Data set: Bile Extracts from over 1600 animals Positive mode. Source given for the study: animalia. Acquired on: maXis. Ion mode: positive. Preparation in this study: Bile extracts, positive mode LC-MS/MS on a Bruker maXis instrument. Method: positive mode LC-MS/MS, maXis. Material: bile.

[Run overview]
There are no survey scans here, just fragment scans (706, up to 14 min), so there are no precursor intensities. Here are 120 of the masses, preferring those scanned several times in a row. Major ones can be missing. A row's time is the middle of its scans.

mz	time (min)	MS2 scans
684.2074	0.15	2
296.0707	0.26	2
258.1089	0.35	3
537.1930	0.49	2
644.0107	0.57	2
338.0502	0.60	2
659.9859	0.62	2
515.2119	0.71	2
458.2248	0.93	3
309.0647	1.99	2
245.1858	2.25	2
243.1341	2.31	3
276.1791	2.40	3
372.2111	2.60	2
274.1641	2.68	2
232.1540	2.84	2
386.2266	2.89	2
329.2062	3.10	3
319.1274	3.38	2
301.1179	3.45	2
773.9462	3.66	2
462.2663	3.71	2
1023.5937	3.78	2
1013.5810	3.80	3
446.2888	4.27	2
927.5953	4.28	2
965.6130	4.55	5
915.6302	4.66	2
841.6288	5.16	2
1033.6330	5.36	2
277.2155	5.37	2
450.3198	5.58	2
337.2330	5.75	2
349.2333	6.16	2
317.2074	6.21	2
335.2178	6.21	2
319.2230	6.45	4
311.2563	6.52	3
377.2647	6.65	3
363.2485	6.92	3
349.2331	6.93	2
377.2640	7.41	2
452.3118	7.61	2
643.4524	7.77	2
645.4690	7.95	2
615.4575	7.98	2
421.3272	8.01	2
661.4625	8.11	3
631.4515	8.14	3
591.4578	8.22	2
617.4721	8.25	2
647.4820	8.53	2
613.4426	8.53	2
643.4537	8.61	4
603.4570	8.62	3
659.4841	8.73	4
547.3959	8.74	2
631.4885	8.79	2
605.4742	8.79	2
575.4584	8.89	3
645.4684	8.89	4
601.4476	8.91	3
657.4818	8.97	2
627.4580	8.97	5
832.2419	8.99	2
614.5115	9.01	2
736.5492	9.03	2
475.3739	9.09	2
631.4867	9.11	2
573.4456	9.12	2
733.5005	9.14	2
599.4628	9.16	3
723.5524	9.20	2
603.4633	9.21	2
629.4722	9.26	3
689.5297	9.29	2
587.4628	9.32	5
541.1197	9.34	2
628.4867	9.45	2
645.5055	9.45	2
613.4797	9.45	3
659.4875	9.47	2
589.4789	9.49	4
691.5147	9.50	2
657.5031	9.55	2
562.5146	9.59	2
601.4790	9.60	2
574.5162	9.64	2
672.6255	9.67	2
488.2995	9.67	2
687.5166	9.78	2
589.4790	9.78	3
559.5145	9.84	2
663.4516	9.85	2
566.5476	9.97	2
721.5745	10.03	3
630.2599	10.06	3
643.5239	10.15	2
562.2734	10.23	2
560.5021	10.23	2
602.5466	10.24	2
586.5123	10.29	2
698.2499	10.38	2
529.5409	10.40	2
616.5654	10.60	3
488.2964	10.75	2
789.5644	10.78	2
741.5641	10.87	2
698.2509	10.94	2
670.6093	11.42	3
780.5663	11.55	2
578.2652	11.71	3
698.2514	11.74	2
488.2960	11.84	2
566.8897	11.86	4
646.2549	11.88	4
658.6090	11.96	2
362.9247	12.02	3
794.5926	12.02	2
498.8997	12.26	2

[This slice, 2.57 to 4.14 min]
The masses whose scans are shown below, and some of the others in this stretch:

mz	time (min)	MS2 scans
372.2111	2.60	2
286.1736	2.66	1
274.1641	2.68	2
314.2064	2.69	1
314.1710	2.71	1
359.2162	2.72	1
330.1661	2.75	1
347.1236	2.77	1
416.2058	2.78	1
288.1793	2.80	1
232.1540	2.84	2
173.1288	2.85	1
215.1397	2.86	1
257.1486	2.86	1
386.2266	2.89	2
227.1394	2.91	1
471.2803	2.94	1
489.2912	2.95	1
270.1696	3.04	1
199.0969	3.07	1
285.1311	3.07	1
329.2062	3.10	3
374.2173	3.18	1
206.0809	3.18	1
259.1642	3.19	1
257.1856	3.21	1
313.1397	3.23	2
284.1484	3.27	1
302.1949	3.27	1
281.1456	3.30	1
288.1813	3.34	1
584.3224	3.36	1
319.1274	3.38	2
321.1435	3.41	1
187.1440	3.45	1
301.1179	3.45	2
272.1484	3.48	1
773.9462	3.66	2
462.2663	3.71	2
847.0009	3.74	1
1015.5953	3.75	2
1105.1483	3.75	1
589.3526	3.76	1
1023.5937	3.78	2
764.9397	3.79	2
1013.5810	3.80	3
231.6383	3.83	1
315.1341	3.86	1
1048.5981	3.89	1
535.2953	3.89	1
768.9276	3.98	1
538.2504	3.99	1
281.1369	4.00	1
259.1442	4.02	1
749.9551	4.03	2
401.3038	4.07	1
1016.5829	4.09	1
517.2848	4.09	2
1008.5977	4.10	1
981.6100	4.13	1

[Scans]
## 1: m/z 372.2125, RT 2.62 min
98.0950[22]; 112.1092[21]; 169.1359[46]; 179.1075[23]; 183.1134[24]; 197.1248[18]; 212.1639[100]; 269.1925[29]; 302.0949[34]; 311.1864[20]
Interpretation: Mass differences fit C8H13NO5 to 169.1359. By mass alone: 98.0950 C6H12N+.

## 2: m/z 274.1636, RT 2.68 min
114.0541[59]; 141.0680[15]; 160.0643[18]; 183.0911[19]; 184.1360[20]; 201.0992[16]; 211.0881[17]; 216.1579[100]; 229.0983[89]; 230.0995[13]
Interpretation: No annotation.

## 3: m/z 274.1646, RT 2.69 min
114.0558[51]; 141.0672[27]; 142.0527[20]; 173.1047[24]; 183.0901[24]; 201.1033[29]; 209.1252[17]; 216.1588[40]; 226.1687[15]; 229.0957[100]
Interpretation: Candidate ion formulas, none certain: C13H24NO5+, score 0.32. By mass alone: 114.0558 C5H8NO2+.

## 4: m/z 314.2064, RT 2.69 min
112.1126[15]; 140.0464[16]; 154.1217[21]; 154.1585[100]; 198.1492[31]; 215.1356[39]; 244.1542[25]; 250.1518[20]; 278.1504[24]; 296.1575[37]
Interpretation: By mass alone: 154.1585 C10H20N+, 112.1126 C7H14N+.

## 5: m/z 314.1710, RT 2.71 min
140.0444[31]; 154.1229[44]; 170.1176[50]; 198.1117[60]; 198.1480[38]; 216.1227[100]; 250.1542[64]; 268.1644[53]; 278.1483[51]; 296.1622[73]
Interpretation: Best ion formula, uncertain: C14H24N3O5+. A better scan would help confirm this. Confidence 0.74.
Peaks: 140.0444 C5H6N3O2+; 154.1229 C9H16NO+; 170.1176 C9H16NO2+; 198.1117 C10H16NO3+; 198.1480 C11H20NO2+; 216.1227 C10H18NO4+ loss of C4H6N2O; 250.1542 C13H20N3O2+ loss of CH2O2 + H2O; 268.1644 C13H22N3O3+ loss of CH2O2; 278.1483 C14H20N3O3+ loss of 2 H2O; 296.1622 C14H22N3O4+ loss of H2O

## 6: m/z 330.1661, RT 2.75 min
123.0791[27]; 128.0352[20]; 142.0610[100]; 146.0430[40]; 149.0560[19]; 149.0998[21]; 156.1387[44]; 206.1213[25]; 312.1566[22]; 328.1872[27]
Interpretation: Mass differences fit H2O to 312.1566.

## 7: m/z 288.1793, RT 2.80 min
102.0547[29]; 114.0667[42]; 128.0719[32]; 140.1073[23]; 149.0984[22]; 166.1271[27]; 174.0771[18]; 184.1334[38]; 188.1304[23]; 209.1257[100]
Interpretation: Ion C14H26NO5+, likely [M+H]+ of C14H25NO5; structure open. Confidence 0.76.
Peaks: 102.0547 C4H8NO2+; 128.0719 C6H10NO2+; 140.1073 C8H14NO+; 174.0771 C7H12NO4+; 184.1334 C10H18NO2+

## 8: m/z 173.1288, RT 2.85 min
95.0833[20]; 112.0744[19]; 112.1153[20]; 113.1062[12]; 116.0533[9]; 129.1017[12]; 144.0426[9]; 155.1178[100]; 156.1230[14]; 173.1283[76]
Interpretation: Best ion formula, uncertain: C8H17N2O2+. Confidence 0.55.
Peaks: 112.0744 C6H10NO+ loss of C2H7NO; 113.1062 C6H13N2+ loss of C2H4O2; 129.1017 C6H13N2O+ loss of C2H4O; 155.1178 C8H15N2O+ loss of H2O; 173.1283 precursor

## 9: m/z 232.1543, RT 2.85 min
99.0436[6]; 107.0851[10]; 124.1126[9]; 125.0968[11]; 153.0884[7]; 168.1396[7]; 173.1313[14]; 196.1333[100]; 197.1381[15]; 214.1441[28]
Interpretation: Ion formula C11H22NO4+; adduct and structure open. Confidence 1.00.
Peaks: 99.0436 C5H7O2+; 107.0851 C8H11+; 124.1126 C8H14N+; 125.0968 C8H13O+; 168.1396 C10H18NO+ loss of CH2O2 + H2O; 196.1333 C11H18NO2+ loss of 2 H2O; 214.1441 C11H20NO3+ loss of H2O

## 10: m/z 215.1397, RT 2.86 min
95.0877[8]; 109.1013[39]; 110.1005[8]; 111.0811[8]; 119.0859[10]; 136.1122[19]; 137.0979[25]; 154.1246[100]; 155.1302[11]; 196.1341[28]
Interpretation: By mass alone: 136.1122 C9H14N+, 119.0859 C9H11+, 109.1013 C8H13+.

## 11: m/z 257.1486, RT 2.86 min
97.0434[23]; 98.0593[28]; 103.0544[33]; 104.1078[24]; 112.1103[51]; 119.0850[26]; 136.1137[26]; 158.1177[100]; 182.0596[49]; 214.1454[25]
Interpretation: Mass differences fit HNCO to 214.1454. By mass alone: 104.1078 C5H14NO+.

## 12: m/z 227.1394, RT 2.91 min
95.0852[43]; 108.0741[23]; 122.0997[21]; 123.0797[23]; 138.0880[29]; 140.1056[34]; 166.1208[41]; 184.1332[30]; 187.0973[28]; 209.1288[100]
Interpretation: Best ion formula, uncertain: C11H19N2O3+. Confidence 0.78.
Peaks: 95.0852 C7H11+; 123.0797 C8H11O+; 140.1056 C8H14NO+ loss of C3H5NO2; 184.1332 C10H18NO2+ loss of HNCO; 209.1288 C11H17N2O2+ loss of H2O

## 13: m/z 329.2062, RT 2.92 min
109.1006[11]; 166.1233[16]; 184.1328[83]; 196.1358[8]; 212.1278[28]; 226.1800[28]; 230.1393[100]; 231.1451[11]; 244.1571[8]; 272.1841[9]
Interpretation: Candidate ion formulas, none certain: C16H29N2O5+, score 0.41.

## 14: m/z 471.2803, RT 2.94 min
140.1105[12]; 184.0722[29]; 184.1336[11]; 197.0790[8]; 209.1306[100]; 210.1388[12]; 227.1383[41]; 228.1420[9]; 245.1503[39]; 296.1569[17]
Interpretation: Ion C22H39N4O7+, likely [M+H]+ of C22H38N4O7; structure open. A better scan would help confirm this. Confidence 0.71.
Peaks: 184.1336 C10H18NO2+; 209.1306 C16H17+; 227.1383 C11H19N2O3+; 245.1503 C11H21N2O4+

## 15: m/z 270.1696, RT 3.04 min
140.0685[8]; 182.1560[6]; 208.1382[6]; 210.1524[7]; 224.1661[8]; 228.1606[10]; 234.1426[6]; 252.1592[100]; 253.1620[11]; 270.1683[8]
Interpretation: Ion C14H24NO4+, likely [M+H]+ of C14H23NO4; structure open. Confidence 0.82.
Peaks: 224.1661 C13H22NO2+ loss of CH2O2; 228.1606 C12H22NO3+ loss of C2H2O; 252.1592 C14H22NO3+ loss of H2O; 270.1683 precursor

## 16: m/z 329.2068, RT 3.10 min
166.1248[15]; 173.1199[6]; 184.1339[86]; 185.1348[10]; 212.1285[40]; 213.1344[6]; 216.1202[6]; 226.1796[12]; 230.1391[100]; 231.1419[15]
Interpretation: Candidate ion formulas, none certain: C16H29N2O5+, score 0.09.

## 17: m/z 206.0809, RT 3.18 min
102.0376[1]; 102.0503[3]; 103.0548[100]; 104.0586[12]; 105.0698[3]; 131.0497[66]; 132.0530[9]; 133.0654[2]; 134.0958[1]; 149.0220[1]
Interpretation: Ion formula C11H12NO3+; adduct and structure open. Confidence 0.92. Likely class: Cinnamic acids and derivatives.
Peaks: 103.0548 C8H7+; 131.0497 C9H7O+ loss of C2H5NO2

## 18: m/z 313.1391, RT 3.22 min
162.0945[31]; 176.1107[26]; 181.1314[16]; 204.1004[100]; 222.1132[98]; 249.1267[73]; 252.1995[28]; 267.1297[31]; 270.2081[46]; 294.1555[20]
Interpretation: Best ion formula, uncertain: C14H21N2O6+. This spectrum alone may not be enough to confirm it.

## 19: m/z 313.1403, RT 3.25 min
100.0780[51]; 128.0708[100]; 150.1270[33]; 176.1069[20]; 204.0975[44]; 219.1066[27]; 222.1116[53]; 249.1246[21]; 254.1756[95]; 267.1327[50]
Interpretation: Mass differences fit CH2O2 + H2O to 249.1246.

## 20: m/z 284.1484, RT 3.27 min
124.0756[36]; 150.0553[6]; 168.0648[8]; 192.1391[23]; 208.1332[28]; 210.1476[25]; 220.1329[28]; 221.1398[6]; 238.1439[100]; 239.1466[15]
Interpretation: Ion formula C14H22NO5+; adduct and structure open. Confidence 0.91. Likely class: Carboxylic acids and derivatives.
Peaks: 124.0756 C7H10NO+; 150.0553 C8H8NO2+; 168.0648 C8H10NO3+; 192.1391 C12H18NO+ loss of C2H4O4; 208.1332 C12H18NO2+ loss of C2H4O3; 210.1476 C12H20NO2+ loss of C2H2O3; 220.1329 C13H18NO2+ loss of CH2O2 + H2O; 238.1439 C13H20NO3+ loss of CH2O2

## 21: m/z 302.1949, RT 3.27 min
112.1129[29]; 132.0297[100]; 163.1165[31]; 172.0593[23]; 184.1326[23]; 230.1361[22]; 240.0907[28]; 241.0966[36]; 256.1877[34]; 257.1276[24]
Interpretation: Best ion formula, uncertain: C15H28NO5+. Much of the strong signal is not assigned to this ion.

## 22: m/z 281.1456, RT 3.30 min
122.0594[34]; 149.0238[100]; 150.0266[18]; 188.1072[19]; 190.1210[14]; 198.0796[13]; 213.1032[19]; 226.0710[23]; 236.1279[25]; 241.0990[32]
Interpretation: Best ion formula, uncertain: C14H21N2O4+. A better scan would help confirm this. Confidence 0.53.
Peaks: 122.0594 C7H8NO+; 149.0238 C8H5O3+; 188.1072 C12H14NO+ loss of C2H7NO3; 190.1210 C12H16NO+ loss of C2H5NO3; 213.1032 C13H13N2O+; 236.1279 C13H18NO3+ loss of CH3NO

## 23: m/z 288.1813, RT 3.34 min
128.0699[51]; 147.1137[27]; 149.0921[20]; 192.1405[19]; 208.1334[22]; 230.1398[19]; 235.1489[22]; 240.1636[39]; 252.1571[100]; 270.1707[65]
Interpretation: Candidate ion formulas, none certain: C14H26NO5+, score 0.57. Top candidate: [M+H]+ of C14H25NO5. Under C14H26NO5+: fragments: 270.1707 C14H24NO4+, 252.1571 C14H22NO3+, 230.1398 C11H20NO4+, 208.1334 C12H18NO2+, 128.0699 C6H10NO2+. Mass differences fit H2O to 270.1707.

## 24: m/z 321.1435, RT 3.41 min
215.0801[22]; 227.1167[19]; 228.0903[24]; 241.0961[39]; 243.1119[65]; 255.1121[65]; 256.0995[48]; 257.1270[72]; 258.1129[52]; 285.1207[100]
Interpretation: Ion C16H21N2O5+, likely [M+H]+ of C16H20N2O5; structure open. Confidence 0.89.
Peaks: 215.0801 C12H11N2O2+; 227.1167 C14H15N2O+ loss of C2H6O4; 241.0961 C14H13N2O2+; 243.1119 C14H15N2O2+ loss of C2H6O3; 255.1121 C15H15N2O2+; 257.1270 C15H17N2O2+ loss of CH2O2 + H2O; 258.1129 C15H16NO3+ loss of CH5NO2
Chance of each structure for C16H20N2O5 [M+H]+: Cc1ncc(CO)c(Cc2nc(C)c(O)c(CO)c2CO)c1O 35%; Cc1ncc(CO)c(C(CO)c2[nH]cc(C)c(=O)c2CO)c1O 10%; Cc1ncc(CO)c(CO)c1Oc1c(C)ncc(CO)c1CO 9%; Cc1ncc(Cc2nc(C)c(O)c(CO)c2CO)c(CO)c1O 6%; none of these 40%

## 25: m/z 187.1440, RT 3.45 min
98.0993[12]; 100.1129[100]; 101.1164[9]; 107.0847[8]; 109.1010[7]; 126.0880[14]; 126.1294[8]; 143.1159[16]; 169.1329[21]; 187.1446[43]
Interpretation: Ion C9H19N2O2+, likely [M+H]+ of C9H18N2O2; structure open. A better scan would help confirm this. Confidence 0.75.
Peaks: 100.1129 C6H14N+ loss of C3H5NO2; 107.0847 C8H11+; 109.1010 C8H13+ loss of CH6N2O2; 169.1329 C9H17N2O+ loss of H2O; 187.1446 precursor

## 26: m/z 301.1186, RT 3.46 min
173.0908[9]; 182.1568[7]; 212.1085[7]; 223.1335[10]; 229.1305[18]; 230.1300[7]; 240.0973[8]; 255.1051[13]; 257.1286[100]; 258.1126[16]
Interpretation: Ion C16H17N2O4+, likely [M+H]+ of C16H16N2O4; structure open. A better scan would help confirm this. Confidence 0.71.
Peaks: 212.1085 C14H14NO+ loss of C2H3NO3; 257.1286 C15H17N2O2+ loss of CO2; 258.1126 C15H16NO3+ loss of HNCO

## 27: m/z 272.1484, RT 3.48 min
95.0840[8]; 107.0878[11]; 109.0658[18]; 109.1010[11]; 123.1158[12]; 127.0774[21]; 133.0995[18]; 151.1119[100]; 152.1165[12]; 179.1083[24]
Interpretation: Ion formula C13H22NO5+; adduct and structure open. Confidence 0.91.
Peaks: 109.0658 C7H9O+; 109.1010 C8H13+; 123.1158 C9H15+; 151.1119 C10H15O+

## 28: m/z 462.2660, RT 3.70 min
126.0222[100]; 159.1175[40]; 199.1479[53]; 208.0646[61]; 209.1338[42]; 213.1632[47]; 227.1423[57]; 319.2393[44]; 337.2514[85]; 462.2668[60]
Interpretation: Best ion formula, uncertain: C26H40NO4S+. Confidence 0.64.
Peaks: 126.0222 C2H8NO3S+; 159.1175 C12H15+; 199.1479 C15H19+; 208.0646 C7H14NO4S+; 209.1338 C16H17+; 213.1632 C16H21+; 227.1423 C16H19O+; 319.2393 C24H31+; 337.2514 C24H33O+; 462.2668 precursor

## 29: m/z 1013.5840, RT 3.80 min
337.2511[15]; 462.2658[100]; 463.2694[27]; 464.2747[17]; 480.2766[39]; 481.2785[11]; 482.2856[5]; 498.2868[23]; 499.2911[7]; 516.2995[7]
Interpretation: Best ion formula, uncertain: C52H89N2O13S2+. This ion alone may not settle the call. Confidence 0.82.

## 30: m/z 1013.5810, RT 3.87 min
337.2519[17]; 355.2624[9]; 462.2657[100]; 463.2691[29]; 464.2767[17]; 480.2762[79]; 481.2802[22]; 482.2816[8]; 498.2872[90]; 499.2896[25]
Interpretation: Best ion formula, uncertain: C52H89N2O13S2+. This ion alone may not settle the call. Confidence 0.84.
Peaks: 355.2624 C24H35O2+

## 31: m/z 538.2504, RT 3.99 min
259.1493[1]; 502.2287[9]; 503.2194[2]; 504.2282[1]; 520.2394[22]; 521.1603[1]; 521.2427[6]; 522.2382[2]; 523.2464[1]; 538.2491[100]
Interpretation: Candidate ion formulas, none certain: C26H42ClNNaO7+, score 0.21. Mass differences fit H2O to 520.2394, 2 H2O to 502.2287.

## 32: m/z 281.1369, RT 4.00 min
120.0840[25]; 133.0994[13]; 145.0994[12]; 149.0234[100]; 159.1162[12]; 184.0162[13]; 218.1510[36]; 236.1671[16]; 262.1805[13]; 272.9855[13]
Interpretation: Best ion formula, uncertain: C15H21O5+.

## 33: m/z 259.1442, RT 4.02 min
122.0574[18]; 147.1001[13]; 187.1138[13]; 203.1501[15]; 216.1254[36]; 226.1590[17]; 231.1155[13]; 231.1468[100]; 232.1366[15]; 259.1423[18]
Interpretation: Best ion formula, uncertain: C15H19N2O2+. A better scan would help confirm this.

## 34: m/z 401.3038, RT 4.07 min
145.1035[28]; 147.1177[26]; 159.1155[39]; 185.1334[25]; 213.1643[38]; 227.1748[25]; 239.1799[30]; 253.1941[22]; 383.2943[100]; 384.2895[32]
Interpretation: Ion formula C26H41O3+; adduct and structure open. Confidence 0.99.
Peaks: 147.1177 C11H15+; 159.1155 C12H15+; 185.1334 C14H17+; 213.1643 C16H21+; 239.1799 C18H23+; 253.1941 C19H25+; 383.2943 C26H39O2+ loss of H2O
Chance of each structure for C26H44O5 [M+H-2H2O]+: CCC(CC(C)C1CCC2C3C(O)CC4CC(O)CCC4(C)C3CC(O)C12C)C(=O)O 21%; none of these 79%

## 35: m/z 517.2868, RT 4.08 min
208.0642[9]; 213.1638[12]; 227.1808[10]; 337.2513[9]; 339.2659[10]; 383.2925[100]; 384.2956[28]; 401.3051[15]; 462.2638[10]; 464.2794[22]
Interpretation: Unassigned.

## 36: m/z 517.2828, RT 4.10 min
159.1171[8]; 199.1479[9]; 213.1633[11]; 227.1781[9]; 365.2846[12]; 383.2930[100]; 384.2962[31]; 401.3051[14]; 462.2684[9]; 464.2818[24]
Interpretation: Best ion formula, uncertain: C26H45O8S+. A better scan would help confirm this. Much of the strong signal is not assigned to this ion.

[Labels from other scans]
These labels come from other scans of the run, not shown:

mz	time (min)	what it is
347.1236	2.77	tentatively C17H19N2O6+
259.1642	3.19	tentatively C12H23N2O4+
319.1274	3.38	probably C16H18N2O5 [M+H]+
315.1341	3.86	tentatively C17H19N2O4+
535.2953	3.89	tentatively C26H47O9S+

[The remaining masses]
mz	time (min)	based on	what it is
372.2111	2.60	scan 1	unknown
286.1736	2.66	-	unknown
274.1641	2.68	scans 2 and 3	unknown
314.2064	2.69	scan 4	unknown
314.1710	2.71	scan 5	tentatively C14H24N3O5+
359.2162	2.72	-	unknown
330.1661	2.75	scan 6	unknown
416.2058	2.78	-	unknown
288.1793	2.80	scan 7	probably C14H25NO5 [M+H]+
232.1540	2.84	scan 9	C11H22NO4+
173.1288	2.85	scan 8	tentatively C8H17N2O2+
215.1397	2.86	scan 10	unknown
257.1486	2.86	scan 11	unknown
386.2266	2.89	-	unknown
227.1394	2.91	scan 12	tentatively C11H19N2O3+
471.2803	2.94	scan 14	probably C22H38N4O7 [M+H]+
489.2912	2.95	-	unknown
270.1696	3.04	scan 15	probably C14H23NO4 [M+H]+
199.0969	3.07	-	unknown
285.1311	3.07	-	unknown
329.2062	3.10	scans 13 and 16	unknown
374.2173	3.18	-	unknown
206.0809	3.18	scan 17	C11H12NO3+
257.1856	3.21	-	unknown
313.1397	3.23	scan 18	tentatively C14H21N2O6+
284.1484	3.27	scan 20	C14H22NO5+
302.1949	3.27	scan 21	tentatively C15H28NO5+ (the spectrum may be mixed)
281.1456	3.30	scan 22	tentatively C14H21N2O4+
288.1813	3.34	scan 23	unknown
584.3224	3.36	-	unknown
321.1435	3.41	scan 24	probably C16H20N2O5 [M+H]+
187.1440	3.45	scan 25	probably C9H18N2O2 [M+H]+
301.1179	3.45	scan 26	probably C16H16N2O4 [M+H]+
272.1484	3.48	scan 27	C13H22NO5+
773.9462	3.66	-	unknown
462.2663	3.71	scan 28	tentatively C26H40NO4S+
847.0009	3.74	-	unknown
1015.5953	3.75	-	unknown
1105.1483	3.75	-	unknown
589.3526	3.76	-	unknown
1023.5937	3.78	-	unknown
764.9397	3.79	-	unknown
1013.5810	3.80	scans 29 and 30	tentatively C52H89N2O13S2+
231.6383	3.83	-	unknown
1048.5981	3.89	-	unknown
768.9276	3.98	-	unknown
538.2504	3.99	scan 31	unknown
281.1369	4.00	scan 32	tentatively C15H21O5+
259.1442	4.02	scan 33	tentatively C15H19N2O2+
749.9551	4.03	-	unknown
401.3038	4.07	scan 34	C26H41O3+
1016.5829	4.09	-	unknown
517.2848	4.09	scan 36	tentatively C26H45O8S+ (the spectrum may be mixed)
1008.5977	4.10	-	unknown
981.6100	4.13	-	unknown